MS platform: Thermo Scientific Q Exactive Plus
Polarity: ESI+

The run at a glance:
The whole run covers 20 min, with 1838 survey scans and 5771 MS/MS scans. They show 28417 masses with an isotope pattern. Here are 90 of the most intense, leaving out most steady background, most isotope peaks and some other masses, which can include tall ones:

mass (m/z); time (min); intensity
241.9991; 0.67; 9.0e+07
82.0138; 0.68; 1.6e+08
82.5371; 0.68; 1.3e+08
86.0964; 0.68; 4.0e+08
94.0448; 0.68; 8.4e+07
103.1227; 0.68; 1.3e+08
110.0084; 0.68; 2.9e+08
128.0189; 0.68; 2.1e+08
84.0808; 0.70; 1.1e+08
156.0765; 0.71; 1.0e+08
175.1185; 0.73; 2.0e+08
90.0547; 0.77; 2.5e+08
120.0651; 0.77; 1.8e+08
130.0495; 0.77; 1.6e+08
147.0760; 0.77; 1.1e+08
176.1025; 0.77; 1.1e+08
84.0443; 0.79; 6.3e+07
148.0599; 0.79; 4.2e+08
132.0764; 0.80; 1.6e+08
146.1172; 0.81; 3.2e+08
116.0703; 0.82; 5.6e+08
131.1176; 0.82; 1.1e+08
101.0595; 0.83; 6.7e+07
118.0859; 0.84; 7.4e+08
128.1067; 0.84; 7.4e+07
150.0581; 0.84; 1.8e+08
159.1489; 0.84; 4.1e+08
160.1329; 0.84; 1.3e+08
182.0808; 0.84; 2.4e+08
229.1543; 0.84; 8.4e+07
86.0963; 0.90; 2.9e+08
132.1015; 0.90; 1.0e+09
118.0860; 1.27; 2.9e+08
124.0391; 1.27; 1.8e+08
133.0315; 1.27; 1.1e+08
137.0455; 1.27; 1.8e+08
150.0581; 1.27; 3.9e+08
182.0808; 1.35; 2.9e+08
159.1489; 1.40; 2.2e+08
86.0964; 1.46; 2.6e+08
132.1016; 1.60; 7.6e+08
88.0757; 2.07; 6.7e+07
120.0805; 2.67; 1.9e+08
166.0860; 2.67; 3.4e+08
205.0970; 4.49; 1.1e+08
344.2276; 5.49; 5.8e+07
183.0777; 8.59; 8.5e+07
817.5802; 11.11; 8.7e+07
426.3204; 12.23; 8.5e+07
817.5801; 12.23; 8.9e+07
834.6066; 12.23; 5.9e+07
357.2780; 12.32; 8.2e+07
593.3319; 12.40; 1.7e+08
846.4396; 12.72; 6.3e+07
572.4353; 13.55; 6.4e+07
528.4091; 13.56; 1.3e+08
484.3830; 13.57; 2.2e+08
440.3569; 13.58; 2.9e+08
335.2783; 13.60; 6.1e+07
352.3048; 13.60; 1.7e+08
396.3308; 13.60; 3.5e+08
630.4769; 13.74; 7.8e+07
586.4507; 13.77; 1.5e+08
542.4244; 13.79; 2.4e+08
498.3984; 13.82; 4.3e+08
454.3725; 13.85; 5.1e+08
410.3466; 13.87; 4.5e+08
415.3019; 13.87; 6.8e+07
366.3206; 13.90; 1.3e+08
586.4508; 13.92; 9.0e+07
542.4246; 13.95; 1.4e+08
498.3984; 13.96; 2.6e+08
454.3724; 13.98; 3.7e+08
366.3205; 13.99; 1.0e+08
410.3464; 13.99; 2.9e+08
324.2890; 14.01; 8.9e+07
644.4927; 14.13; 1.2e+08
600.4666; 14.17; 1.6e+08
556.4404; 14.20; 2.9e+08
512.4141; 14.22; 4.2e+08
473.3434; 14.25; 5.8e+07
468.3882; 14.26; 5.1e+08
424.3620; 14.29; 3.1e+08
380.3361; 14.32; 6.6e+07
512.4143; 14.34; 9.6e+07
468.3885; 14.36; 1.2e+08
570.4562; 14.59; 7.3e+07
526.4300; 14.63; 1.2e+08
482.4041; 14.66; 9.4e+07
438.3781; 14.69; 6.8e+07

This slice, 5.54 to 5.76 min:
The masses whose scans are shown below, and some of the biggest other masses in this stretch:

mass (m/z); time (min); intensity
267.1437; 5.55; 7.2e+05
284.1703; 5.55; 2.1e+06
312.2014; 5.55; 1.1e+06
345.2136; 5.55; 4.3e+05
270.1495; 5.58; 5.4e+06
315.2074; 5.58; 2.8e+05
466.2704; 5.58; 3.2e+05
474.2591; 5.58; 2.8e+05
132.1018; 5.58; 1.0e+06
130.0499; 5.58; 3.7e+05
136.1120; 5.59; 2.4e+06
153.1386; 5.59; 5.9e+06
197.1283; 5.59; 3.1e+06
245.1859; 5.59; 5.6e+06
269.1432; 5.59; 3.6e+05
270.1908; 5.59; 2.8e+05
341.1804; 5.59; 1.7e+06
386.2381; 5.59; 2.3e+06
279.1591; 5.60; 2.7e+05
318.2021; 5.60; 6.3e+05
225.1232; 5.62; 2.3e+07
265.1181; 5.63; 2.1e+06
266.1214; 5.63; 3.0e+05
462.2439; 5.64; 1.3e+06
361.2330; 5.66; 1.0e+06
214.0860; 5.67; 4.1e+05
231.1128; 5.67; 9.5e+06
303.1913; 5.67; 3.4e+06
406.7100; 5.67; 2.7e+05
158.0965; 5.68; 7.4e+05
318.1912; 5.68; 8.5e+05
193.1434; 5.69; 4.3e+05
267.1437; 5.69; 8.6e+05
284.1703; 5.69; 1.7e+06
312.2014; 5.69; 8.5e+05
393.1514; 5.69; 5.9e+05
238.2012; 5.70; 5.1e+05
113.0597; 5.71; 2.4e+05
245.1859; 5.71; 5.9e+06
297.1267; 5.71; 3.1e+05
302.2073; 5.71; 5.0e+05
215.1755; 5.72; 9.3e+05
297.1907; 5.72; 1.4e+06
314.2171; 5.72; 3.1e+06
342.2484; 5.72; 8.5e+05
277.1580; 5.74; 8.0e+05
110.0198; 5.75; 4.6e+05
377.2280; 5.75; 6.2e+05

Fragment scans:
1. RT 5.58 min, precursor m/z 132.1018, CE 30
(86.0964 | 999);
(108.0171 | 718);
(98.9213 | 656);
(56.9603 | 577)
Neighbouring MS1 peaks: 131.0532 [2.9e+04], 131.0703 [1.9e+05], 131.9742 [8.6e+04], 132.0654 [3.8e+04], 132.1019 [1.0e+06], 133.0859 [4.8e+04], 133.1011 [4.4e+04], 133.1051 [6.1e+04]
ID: The ion is C6H14NO2+. Possibly formed in the source. Much of the strong signal is not assigned to this ion.

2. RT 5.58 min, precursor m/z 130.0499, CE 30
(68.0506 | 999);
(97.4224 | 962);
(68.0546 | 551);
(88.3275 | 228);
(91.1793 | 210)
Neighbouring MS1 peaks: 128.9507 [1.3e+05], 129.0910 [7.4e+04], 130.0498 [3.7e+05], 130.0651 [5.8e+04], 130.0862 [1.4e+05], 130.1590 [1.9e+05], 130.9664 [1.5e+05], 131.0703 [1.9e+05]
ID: Best ion formula, uncertain: C5H8NO3+. A better scan would help confirm this. Much of the strong signal is not assigned to this ion. The spectrum may be mixed.

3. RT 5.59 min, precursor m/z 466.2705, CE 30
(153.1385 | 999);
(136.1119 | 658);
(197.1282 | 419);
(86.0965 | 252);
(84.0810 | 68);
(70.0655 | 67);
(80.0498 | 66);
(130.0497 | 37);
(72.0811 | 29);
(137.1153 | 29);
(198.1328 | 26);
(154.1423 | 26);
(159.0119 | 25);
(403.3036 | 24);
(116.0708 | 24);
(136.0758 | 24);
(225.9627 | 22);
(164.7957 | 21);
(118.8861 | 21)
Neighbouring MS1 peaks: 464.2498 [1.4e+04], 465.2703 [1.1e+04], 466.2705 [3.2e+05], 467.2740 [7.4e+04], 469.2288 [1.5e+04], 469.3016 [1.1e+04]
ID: Formula candidates: C27H36N3O4+ 0.11. Small ions: 153.1385 C9H17N2+, 136.1119 C9H14N+, 86.0965 C5H12N+, 84.0810 C5H10N+, 80.0498 C5H6N+, 70.0655 C4H8N+. Often a marker: 86.0965 (leucine or isoleucine immonium); isomers are possible.

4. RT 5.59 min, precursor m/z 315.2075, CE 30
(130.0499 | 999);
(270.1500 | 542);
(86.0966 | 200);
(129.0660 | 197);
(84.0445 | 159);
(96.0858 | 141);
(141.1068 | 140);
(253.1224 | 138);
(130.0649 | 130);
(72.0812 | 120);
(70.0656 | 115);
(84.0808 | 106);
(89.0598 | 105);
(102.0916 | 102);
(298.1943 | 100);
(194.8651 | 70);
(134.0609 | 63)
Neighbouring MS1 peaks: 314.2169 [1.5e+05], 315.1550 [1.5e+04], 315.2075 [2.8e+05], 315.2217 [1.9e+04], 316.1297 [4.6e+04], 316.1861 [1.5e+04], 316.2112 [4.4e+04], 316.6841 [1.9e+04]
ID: Mass differences fit C2H7N to 270.1500. Small ions: 130.0649 C9H8N+, 129.0660 C5H9N2O2+, 102.0916 C5H12NO+, 89.0598 C4H9O2+, 86.0966 C5H12N+, 84.0808 C5H10N+, 84.0445 C4H6NO+, 72.0812 C4H10N+, 70.0656 C4H8N+. Often a marker: 86.0966 (leucine or isoleucine immonium), 84.0445 (glutamate or glutamine fragment); isomers are possible.

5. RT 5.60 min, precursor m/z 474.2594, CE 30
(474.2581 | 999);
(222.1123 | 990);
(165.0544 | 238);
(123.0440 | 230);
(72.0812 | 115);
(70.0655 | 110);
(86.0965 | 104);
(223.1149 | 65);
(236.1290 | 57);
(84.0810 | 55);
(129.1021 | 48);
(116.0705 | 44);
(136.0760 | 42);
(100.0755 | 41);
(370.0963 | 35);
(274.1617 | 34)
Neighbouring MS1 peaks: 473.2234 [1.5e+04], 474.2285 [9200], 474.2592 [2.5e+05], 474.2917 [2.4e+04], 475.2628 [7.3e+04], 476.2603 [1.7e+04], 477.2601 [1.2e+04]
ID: Likely Di-dihydrocaffeoyl spermidine, O=C(CCc1ccc(O)c(O)c1)NCCCCNCCCNC(=O)CCc1ccc(O)c(O)c1 (C25H35N3O6, [M+H]+). Confidence 0.80.
Possible structures for C25H35N3O6 [M+H]+ (probability): Di-dihydrocaffeoyl spermidine, O=C(CCc1ccc(O)c(O)c1)NCCCCNCCCNC(=O)CCc1ccc(O)c(O)c1 0.80; NCCCCN(CCCNC(=O)CCc1ccc(O)c(O)c1)C(=O)CCc1ccc(O)c(O)c1 0.06; NCCCNCCCCN(C(=O)CCc1ccc(O)c(O)c1)C(=O)CCc1ccc(O)c(O)c1 0.03; NCCCN(CCCCNC(=O)CCc1ccc(O)c(O)c1)C(=O)CCc1ccc(O)c(O)c1 0.03; none of these 0.08
Fragment ions: m/z 70.0655 C4H8N+; m/z 72.0812 C4H10N+; m/z 84.0810 C5H10N+; m/z 86.0965 C5H12N+; m/z 100.0755 C5H10NO+; m/z 116.0705 C5H10NO2+; m/z 123.0440 C7H7O2+ (*Cc1ccc(O)c(O)c1); m/z 129.1021 C6H13N2O+; m/z 136.0760 C8H10NO+; m/z 165.0544 C9H9O3+ (*C(=O)CCc1ccc(O)c(O)c1); m/z 222.1123 C12H16NO3+ (*CCCNC(=O)CCc1ccc(O)c(O)c1); m/z 474.2581 C25H36N3O6+ precursor

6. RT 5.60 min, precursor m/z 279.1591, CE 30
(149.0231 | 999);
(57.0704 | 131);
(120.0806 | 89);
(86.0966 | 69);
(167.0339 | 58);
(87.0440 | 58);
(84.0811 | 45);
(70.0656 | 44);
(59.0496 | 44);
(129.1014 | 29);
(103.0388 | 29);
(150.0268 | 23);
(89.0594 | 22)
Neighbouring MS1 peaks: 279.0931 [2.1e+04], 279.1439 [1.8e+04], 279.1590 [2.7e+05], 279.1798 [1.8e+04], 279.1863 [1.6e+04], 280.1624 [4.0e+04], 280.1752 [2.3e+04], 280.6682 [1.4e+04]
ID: Tentatively Dibutyl phthalate, CCCCOC(=O)c1ccccc1C(=O)OCCCC or a related isomer (C16H22O4, [M+H]+). Confidence 0.51.
Fragment ions: m/z 57.0704 C4H9+; m/z 59.0496 C3H7O+; m/z 87.0440 C4H7O2+; m/z 149.0231 C8H5O3+; m/z 167.0339 C8H7O4+

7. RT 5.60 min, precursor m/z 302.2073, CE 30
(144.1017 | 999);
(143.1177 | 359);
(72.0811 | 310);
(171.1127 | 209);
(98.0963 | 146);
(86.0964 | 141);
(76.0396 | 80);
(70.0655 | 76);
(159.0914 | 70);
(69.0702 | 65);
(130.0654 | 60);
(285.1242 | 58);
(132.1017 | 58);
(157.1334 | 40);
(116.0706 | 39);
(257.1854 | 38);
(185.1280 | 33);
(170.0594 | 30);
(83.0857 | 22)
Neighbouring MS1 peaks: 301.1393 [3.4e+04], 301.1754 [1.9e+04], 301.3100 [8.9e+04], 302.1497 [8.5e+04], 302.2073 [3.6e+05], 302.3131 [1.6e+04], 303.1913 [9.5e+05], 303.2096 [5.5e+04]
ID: Ion C14H28N3O4+, likely [M+H]+ of C14H27N3O4; structure open. A better scan would help confirm this. Confidence 0.90.
Fragment ions: m/z 69.0702 C5H9+; m/z 70.0655 C4H8N+; m/z 72.0811 C4H10N+; m/z 76.0396 C2H6NO2+; m/z 86.0964 C5H12N+; m/z 98.0963 C6H12N+; m/z 130.0654 C9H8N+; m/z 132.1017 C6H14NO2+; m/z 143.1177 C7H15N2O+; m/z 144.1017 C7H14NO2+; m/z 159.0914 C10H11N2+; m/z 171.1127 C8H15N2O2+

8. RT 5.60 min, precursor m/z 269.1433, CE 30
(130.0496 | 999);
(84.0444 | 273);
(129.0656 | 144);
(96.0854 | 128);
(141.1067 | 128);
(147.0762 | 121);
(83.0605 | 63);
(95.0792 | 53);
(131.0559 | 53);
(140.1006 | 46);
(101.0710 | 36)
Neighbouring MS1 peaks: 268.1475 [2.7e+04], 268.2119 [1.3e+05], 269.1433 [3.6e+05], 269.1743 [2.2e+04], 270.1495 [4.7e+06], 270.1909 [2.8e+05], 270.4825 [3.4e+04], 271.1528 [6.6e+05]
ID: Small ions: 147.0762 C5H11N2O3+, 84.0444 C4H6NO+, 83.0605 C4H7N2+. Often a marker: 84.0444 (glutamate or glutamine fragment); isomers are possible.

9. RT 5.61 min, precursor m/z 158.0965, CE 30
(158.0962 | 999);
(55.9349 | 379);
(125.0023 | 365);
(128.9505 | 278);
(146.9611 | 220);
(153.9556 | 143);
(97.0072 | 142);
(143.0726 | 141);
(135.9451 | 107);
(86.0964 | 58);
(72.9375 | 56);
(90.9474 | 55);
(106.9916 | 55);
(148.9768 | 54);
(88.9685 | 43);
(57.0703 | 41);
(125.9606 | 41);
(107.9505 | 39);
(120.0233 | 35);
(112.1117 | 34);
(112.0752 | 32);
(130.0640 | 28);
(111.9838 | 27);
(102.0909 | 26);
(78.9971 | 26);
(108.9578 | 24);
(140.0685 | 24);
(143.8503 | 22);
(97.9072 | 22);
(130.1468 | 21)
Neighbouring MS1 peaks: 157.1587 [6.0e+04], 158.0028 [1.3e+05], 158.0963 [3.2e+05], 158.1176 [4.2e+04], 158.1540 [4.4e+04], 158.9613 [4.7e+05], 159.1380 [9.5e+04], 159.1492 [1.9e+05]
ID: The ion is C11H12N+. Possibly formed in the source. Much of the strong signal is not assigned to this ion. The spectrum may be mixed.

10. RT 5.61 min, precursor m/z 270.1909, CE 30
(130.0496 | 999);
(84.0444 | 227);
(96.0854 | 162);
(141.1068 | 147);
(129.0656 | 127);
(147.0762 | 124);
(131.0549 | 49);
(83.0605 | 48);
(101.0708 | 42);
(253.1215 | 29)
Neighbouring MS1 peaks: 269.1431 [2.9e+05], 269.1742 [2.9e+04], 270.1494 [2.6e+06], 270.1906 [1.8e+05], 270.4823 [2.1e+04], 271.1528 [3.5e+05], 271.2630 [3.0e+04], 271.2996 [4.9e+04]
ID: Best ion formula, uncertain: C11H28NO6+. Confidence 0.83. The spectrum may be mixed.

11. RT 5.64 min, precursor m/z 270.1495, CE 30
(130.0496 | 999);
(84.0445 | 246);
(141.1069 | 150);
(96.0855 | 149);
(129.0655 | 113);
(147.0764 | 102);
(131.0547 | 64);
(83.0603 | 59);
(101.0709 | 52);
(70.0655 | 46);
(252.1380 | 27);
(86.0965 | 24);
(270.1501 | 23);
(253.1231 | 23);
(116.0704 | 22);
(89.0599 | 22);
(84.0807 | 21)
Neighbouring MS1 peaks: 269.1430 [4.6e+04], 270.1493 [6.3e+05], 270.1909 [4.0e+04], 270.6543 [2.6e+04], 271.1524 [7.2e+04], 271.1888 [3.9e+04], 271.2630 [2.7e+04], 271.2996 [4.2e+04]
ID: Mass differences fit C5H7NO3 to 141.1069. Small ions: 84.0445 C4H6NO+, 83.0603 C4H7N2+. Often a marker: 84.0445 (glutamate or glutamine fragment); isomers are possible.

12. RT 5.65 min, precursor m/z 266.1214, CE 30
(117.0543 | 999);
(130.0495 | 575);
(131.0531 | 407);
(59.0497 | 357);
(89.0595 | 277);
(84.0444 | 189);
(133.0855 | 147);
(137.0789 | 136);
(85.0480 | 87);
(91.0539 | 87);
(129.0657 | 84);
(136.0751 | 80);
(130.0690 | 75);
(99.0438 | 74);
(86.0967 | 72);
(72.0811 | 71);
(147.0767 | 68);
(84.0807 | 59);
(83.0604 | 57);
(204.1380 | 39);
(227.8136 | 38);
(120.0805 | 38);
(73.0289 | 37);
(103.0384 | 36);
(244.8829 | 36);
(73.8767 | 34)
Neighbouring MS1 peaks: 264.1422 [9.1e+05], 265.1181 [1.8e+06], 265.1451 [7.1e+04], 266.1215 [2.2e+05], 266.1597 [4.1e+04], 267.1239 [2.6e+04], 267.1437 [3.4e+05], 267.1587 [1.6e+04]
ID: Likely Phenylacetylglutamine, NC(=O)CCC(NC(=O)Cc1ccccc1)C(=O)O (C13H16N2O4, [M+H]+). The selected precursor is its M+1 isotope peak. Confidence 0.89.

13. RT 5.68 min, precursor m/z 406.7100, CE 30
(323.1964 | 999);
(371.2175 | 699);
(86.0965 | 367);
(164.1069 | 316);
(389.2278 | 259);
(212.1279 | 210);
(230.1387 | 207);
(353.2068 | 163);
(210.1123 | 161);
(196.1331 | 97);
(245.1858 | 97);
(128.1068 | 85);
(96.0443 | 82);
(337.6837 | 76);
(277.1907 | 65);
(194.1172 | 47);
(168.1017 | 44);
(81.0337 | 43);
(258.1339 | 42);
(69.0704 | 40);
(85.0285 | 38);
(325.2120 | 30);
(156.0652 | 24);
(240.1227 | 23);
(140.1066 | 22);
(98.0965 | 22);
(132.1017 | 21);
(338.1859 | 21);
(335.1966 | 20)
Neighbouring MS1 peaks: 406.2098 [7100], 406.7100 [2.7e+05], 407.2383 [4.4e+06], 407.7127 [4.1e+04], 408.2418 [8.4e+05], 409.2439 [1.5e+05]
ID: Small ions: 164.1069 C10H14NO+, 128.1068 C7H14NO+, 96.0443 C5H6NO+, 86.0965 C5H12N+. Often a marker: 86.0965 (leucine or isoleucine immonium); isomers are possible. The spectrum may be mixed.

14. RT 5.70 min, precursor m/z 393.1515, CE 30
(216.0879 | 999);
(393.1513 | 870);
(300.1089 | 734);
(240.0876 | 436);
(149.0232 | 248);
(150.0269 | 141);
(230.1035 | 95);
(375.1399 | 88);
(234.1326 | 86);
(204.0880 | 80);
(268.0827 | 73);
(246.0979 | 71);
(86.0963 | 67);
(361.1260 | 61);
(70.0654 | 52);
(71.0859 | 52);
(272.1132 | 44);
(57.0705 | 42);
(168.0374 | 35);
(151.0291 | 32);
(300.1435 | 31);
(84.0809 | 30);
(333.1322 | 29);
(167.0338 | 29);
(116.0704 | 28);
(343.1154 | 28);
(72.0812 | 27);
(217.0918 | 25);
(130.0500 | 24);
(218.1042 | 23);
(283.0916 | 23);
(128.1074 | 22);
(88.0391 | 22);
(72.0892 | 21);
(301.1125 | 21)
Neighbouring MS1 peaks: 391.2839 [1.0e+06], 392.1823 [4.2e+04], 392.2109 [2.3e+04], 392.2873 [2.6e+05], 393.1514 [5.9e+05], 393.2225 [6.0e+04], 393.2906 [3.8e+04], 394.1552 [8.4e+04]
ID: [M+H]+ of C16H20N6O6; best candidate, uncertain: COC(=O)NC(C(=O)OC)C(O)Cc1c(C)nc2n(C)c3nc[nH]c3c(=O)n12. Confidence 0.64.
Possible structures for C16H20N6O6 [M+H]+ (probability): COC(=O)NC(C(=O)OC)C(O)Cc1c(C)nc2n(C)c3nc[nH]c3c(=O)n12 0.64; COC(=O)NC(CC(O)c1c(C)nc2n(C)c3nc[nH]c3c(=O)n12)C(=O)OC (in silico) 0.03; none of these 0.33
Fragment ions: m/z 57.0705 C4H9+; m/z 70.0654 C4H8N+; m/z 71.0859 C5H11+; m/z 86.0963 C5H12N+; m/z 149.0232 C8H5O3+; m/z 204.0880 C9H10N5O+; m/z 216.0879 C10H10N5O+; m/z 230.1035 C11H12N5O+; m/z 240.0876 C12H10N5O+; m/z 268.0827 C13H10N5O2+; m/z 300.1089 C14H14N5O3+ (loss of C2H7NO3); m/z 361.1260 C15H17N6O5+ (loss of CH4O); m/z 375.1399 C16H19N6O5+ (loss of H2O); m/z 393.1513 C16H21N6O6+ precursor

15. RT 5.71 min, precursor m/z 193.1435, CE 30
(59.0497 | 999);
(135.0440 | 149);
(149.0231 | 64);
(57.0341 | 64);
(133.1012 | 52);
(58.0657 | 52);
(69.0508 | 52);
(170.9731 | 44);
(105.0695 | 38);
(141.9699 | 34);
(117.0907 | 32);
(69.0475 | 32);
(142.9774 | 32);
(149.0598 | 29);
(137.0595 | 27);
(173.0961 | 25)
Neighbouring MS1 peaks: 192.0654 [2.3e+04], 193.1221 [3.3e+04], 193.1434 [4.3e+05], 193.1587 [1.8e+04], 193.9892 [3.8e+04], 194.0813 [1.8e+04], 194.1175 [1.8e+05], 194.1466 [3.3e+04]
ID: Ion C9H21O4+, likely [M+H]+ of C9H20O4; structure open. Confidence 0.97.
Possible structures for C9H20O4 [M+H]+ (probability): 2-[2-(2-hydroxypropoxy)propoxy]propan-1-ol, CC(O)COC(C)COC(C)CO 0.34; 3-[3-(3-hydroxypropoxy)propoxy]propan-1-ol, OCCCOCCCOCCCO 0.28; 1-[2-(2-hydroxypropoxy)propoxy]propan-2-ol, CC(O)COCC(C)OCC(C)O 0.05; none of these 0.33
Fragment ions: m/z 57.0341 C3H5O+; m/z 59.0497 C3H7O+

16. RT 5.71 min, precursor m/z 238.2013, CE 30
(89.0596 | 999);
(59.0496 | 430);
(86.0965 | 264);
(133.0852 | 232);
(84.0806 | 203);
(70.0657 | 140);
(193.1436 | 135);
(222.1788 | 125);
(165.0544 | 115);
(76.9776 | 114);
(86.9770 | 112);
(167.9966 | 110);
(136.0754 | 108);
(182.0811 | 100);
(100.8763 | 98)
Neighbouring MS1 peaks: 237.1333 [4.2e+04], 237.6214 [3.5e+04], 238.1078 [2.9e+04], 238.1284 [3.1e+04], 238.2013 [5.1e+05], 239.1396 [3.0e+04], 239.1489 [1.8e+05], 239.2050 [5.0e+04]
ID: Mass differences fit C2H7N to 193.1436.

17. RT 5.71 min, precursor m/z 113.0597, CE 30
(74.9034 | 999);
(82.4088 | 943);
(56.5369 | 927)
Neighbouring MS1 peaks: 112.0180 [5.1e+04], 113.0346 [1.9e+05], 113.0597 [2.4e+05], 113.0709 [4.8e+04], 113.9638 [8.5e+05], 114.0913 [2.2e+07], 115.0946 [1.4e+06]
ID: Best ion formula, uncertain: C6H9O2+. A better scan would help confirm this. Much of the strong signal is not assigned to this ion. The spectrum may be mixed.

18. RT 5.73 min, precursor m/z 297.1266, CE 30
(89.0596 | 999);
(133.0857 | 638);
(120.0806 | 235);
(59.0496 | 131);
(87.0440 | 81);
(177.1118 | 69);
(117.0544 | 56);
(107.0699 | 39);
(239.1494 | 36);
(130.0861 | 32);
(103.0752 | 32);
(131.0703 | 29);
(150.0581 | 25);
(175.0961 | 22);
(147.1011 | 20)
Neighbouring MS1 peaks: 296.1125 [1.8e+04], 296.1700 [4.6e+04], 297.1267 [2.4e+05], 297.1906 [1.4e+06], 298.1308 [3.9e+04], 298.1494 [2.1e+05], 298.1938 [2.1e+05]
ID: Formula candidates: C14H21N2O3S+ 0.60. Top candidate: [M+H]+ of C14H20N2O3S. Under C14H21N2O3S+: assigned product ions: 120.0806 C8H10N+, 117.0544 C5H9O3+, 87.0440 C4H7O2+, 59.0496 C3H7O+. The spectrum may be mixed.

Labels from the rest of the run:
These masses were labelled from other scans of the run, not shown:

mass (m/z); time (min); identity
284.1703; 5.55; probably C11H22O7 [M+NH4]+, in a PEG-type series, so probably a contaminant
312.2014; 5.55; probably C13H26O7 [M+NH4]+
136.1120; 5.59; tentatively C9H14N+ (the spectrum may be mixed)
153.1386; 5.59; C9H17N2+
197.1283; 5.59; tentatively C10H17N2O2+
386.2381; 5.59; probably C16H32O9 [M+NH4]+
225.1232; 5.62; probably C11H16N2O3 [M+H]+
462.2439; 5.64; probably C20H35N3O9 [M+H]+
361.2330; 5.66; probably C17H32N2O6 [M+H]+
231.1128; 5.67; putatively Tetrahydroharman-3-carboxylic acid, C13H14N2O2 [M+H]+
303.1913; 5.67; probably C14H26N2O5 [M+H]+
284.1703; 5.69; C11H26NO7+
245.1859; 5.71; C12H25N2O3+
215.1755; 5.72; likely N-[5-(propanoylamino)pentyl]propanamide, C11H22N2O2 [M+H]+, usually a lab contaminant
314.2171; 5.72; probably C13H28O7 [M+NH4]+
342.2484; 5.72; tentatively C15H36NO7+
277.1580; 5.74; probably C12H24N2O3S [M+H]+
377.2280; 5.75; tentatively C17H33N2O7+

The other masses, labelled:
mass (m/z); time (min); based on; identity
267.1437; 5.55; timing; probably [M+H]+ of the molecule that gives 284.1703 (C11H22O7), in a PEG-type series, so probably a contaminant
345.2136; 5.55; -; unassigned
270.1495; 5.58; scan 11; unassigned
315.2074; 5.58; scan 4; unassigned
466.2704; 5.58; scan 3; unassigned
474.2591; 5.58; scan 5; likely Di-dihydrocaffeoyl spermidine, C25H35N3O6 [M+H]+
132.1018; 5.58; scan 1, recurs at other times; probably C6H14NO2+ (the spectrum may be mixed) (perhaps background, or a peak's tail)
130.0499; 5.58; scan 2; tentatively C5H8NO3+ (the spectrum may be mixed)
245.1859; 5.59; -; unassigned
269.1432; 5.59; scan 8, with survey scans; probably an isotope peak of 267.1437
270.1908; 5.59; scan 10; tentatively C11H28NO6+ (the spectrum may be mixed)
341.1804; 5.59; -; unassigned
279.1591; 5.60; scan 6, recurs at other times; tentatively Dibutyl phthalate or an isomer, C16H22O4 [M+H]+, usually a lab contaminant (perhaps background, or a peak's tail)
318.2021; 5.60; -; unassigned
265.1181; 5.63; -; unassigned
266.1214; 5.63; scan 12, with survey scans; probably an isotope peak of 265.1181
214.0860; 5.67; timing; probably [M+H-NH3]+ of the molecule that gives 231.1128 (putatively Tetrahydroharman-3-carboxylic acid)
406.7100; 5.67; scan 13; unassigned
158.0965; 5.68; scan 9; probably C11H12N+ (the spectrum may be mixed)
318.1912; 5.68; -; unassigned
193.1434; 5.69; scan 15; probably C9H20O4 [M+H]+
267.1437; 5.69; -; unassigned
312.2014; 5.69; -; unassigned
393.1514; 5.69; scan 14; tentatively COC(=O)NC(C(=O)OC)C(O)Cc1c(C)nc2n(C)c3nc[nH]c3c(=O)n12, C16H20N6O6 [M+H]+
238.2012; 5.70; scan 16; unassigned
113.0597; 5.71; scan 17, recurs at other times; tentatively C6H9O2+ (the spectrum may be mixed) (perhaps background, or a peak's tail)
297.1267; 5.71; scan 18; unassigned
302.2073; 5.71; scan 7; probably C14H27N3O4 [M+H]+
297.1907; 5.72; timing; probably [M+H]+ of the molecule that gives 314.2171 (C13H28O7)
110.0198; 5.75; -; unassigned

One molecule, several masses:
- At 5.55 min, 2 masses probably come from one molecule, C11H22O7, in a PEG-type series, so probably a contaminant: 284.1703 [M+NH4]+ and 267.1437 [M+H]+.
- At 5.67 min, 2 masses probably come from one molecule, putatively Tetrahydroharman-3-carboxylic acid (C13H14N2O2): 231.1128 [M+H]+ and 214.0860 [M+H-NH3]+.
- At 5.72 min, 2 masses probably come from one molecule, C13H28O7: 314.2171 [M+NH4]+ and 297.1907 [M+H]+.